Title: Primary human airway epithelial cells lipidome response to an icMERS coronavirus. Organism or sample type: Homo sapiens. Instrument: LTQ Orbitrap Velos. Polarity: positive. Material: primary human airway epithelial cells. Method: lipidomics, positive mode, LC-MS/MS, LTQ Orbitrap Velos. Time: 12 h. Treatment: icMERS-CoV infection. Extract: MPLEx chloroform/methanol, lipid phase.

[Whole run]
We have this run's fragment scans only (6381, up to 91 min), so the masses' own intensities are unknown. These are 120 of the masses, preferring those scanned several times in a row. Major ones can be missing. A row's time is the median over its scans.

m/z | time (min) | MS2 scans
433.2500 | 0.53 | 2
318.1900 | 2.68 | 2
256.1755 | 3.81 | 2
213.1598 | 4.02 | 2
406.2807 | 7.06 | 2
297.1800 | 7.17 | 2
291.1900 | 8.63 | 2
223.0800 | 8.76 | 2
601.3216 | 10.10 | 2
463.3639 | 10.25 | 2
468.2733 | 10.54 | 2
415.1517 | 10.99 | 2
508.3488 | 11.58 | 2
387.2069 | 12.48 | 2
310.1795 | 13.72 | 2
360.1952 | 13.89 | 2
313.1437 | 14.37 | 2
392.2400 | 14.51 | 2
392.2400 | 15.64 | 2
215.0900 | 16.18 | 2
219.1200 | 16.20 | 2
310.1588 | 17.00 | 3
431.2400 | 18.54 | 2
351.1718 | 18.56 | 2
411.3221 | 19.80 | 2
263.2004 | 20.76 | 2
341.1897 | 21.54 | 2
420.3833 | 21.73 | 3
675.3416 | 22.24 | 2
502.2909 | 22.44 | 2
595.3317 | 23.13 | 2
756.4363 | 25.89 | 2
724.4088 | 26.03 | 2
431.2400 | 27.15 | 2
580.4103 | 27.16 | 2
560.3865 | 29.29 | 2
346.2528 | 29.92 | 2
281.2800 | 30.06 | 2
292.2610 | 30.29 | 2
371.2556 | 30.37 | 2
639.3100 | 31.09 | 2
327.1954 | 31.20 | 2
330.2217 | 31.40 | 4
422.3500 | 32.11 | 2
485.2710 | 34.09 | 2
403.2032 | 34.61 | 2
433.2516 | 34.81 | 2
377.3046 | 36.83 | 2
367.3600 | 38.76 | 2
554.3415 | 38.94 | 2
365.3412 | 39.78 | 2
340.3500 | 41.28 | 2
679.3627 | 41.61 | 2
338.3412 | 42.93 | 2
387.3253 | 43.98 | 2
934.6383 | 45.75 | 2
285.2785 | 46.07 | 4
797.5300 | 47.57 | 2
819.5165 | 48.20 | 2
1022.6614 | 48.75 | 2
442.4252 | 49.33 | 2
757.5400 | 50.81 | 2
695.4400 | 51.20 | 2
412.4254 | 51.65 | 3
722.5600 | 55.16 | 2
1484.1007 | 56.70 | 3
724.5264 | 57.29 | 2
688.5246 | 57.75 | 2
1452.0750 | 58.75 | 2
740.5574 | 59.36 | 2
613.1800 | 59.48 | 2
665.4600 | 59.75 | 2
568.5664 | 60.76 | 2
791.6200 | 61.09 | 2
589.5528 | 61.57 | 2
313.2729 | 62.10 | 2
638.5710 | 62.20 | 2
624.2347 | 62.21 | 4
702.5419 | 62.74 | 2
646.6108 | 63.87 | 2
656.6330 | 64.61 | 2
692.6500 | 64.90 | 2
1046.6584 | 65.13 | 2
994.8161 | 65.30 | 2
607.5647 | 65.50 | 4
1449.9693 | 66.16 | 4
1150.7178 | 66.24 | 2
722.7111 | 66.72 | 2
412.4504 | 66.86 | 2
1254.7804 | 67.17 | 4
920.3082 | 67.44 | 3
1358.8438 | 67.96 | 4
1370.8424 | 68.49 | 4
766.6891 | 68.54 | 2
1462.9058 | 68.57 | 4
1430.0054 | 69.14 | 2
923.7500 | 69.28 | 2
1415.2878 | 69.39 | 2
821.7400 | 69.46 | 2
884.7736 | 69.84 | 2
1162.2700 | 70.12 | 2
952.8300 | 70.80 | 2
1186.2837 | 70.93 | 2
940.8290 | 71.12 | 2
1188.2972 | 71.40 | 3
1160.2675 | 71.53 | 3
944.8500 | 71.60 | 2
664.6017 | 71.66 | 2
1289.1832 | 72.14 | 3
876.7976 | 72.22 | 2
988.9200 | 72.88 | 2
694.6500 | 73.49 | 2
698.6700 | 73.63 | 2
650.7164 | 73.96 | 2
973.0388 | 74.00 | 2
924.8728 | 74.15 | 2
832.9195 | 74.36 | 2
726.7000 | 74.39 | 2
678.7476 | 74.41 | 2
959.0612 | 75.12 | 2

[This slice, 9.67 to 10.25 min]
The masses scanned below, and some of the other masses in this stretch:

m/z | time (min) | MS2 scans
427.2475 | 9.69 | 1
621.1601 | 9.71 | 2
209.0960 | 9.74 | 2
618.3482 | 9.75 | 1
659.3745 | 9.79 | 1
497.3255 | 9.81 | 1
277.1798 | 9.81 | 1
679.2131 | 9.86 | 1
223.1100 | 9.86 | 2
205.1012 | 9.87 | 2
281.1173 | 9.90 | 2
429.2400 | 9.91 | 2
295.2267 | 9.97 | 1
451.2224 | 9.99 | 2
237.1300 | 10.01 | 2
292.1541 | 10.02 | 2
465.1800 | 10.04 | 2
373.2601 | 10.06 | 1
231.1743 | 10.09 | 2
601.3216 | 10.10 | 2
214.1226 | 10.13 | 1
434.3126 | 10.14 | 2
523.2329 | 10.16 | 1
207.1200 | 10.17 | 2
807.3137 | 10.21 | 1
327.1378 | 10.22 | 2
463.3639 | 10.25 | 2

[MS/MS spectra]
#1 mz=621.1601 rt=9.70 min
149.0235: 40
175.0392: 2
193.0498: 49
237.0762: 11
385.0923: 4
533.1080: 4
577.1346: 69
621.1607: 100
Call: Best ion formula, uncertain: C32H29O13+. Another ion of the same compound would help confirm this. Confidence 0.71.

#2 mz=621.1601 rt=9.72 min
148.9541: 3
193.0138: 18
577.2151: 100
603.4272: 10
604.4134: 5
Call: Best ion formula, uncertain: C32H29O13+. Another ion of the same compound would help confirm this.

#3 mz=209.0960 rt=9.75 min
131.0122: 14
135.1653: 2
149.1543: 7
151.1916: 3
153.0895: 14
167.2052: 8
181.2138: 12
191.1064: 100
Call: Composition C15H13O+; not identified further. This scan alone may not settle the call. Much of the strong signal is not assigned to this ion.

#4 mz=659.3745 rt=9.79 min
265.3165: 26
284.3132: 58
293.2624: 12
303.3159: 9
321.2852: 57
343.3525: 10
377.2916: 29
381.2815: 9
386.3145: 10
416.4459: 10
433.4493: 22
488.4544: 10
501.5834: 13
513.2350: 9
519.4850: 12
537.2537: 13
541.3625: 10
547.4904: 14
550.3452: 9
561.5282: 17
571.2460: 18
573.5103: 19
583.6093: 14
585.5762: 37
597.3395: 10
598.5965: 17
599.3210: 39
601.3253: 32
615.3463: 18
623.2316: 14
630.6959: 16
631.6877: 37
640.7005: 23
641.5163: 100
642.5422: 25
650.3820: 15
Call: Composition C32H55N2O12+; not identified further. Another ion of the same compound would help confirm this. Much of the strong signal is not assigned to this ion.

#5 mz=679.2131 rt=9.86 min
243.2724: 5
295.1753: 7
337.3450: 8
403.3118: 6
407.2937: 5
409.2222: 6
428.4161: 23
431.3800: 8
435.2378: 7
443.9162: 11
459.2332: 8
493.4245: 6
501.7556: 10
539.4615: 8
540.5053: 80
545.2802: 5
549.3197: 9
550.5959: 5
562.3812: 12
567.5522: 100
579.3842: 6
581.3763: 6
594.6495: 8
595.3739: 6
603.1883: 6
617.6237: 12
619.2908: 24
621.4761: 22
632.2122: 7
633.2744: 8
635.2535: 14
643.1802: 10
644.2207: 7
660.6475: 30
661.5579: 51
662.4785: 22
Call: Best ion formula, uncertain: C34H35N2O13+. Another ion of the same compound would help confirm this. Much of the strong signal is not assigned to this ion.

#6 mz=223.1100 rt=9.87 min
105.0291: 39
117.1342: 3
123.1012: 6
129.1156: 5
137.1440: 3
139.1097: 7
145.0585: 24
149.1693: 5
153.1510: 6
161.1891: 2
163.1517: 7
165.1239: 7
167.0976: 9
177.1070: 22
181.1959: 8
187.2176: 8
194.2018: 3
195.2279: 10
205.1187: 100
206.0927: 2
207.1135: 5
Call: Best ion formula, uncertain: C16H15O+. This scan alone may not settle the call. Much of the strong signal is not assigned to this ion.

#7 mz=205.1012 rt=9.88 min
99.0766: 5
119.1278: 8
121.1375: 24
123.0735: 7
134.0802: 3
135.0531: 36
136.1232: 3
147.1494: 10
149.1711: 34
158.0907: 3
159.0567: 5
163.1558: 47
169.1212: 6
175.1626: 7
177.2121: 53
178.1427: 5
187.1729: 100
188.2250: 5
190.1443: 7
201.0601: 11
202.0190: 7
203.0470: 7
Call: Best ion formula, uncertain: C16H13+. Another ion of the same compound would help confirm this. Much of the strong signal is not assigned to this ion.

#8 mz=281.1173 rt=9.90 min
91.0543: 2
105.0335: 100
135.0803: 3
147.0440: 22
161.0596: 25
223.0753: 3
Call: Composition C18H17O3+; not identified further. Confidence 1.00.

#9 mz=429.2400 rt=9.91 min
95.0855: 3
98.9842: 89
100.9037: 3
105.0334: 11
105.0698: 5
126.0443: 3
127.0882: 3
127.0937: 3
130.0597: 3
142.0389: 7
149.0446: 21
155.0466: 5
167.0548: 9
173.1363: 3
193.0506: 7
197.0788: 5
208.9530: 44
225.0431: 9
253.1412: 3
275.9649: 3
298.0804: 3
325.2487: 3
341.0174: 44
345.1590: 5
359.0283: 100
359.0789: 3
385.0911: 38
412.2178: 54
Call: Likely siloxane background ion. Confidence 0.95.

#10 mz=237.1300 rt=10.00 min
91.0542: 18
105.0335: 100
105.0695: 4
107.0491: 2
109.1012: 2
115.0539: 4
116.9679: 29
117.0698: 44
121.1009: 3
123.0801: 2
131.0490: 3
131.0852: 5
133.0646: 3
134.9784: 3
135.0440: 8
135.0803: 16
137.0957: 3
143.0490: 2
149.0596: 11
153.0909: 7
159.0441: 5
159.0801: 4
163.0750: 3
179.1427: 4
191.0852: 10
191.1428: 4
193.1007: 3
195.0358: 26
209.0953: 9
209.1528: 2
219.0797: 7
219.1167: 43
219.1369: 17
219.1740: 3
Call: Likely formula C17H16O ([M+H]+, ion C17H17O+). Confidence 0.85.

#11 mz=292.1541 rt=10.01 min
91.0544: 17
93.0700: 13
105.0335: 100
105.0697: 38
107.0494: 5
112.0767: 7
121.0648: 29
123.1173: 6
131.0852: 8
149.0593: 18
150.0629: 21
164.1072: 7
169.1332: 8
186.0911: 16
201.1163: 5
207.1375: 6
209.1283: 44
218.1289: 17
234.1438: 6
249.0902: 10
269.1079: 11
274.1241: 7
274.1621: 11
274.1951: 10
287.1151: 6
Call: Fragments with one fitting formula: 164.1072 C10H14NO+, 131.0852 C10H11+, 105.0697 C8H9+, 93.0700 C7H9+, 91.0544 C7H7+. No confident formula. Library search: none.

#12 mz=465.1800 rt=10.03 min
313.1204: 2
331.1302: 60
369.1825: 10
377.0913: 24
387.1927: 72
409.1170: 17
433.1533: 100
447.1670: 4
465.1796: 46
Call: Mass differences fit CH4O to 433.1533, C4H8 to 409.1170. Ranked ion formulas (unconfirmed): C20H35O8P2+, score 0.52; C21H29N4O6S+, score 0.26. The first would be C20H34O8P2 as [M+H]+. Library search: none.

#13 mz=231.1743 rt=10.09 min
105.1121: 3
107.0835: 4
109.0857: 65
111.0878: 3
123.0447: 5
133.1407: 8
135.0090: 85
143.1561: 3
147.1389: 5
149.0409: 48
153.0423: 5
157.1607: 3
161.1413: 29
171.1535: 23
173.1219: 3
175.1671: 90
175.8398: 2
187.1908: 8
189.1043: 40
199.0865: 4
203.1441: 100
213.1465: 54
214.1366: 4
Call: Mass differences fit C2H4 to 203.1441. Composition C16H23O+; not identified further. This scan alone may not settle the call. Much of the strong signal is not assigned to this ion.

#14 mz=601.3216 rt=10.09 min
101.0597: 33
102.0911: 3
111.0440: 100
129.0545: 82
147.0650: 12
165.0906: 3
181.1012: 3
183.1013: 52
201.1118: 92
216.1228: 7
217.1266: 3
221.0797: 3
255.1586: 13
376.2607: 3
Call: [M+H]+ of C30H48O12, probably (AA-BD)3 cyclic, O=C1CCCCC(=O)OCCCCOC(=O)CCCCC(=O)OCCCCOC(=O)CCCCC(=O)OCCCCO1. Confidence 0.81.
Structure candidates for C30H48O12 [M+H]+, most likely first:
  (AA-BD)3 cyclic, O=C1CCCCC(=O)OCCCCOC(=O)CCCCC(=O)OCCCCOC(=O)CCCCC(=O)OCCCCO1: 0.81
  something else: 0.19

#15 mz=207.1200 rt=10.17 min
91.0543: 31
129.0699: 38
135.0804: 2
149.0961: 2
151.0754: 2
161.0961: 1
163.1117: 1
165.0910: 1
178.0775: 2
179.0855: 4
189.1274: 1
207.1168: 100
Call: Fragments with one fitting formula: 91.0543 C7H7+. Ranked ion formulas (unconfirmed): C13H19S+, score 0.26. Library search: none.

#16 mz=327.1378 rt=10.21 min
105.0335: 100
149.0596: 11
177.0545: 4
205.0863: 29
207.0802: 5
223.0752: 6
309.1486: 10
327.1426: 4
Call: Ranked ion formulas (unconfirmed): C15H23N2O4S+, score 0.19. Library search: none.

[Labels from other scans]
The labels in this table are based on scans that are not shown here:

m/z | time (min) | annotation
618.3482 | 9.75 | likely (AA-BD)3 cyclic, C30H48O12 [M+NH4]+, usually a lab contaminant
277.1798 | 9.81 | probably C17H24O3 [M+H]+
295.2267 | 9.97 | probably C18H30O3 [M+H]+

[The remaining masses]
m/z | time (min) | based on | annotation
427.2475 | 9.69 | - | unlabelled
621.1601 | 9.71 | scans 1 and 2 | tentatively C32H29O13+
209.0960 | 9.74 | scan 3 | probably C15H13O+ (the spectrum may be mixed)
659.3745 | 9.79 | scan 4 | probably C32H55N2O12+ (the spectrum may be mixed)
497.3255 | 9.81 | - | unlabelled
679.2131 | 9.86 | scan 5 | tentatively C34H35N2O13+ (the spectrum may be mixed)
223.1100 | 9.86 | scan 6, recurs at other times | tentatively C16H15O+ (the spectrum may be mixed) (perhaps background, or a peak's tail)
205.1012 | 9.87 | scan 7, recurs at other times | tentatively C16H13+ (the spectrum may be mixed) (perhaps background, or a peak's tail)
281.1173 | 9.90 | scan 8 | C18H17O3+
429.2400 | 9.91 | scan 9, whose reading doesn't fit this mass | unlabelled
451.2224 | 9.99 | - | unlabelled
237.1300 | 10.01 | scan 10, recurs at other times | probably C17H16O [M+H]+ (perhaps background, or a peak's tail)
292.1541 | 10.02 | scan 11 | unlabelled
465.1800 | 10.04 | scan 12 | unlabelled
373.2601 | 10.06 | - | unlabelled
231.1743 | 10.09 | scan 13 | probably C16H23O+ (the spectrum may be mixed)
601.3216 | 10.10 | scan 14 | likely (AA-BD)3 cyclic, C30H48O12 [M+H]+, usually a lab contaminant
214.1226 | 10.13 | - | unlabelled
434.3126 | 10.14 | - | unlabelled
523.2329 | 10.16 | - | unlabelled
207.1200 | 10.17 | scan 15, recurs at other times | unlabelled (perhaps background, or a peak's tail)
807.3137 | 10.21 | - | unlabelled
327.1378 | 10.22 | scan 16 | unlabelled
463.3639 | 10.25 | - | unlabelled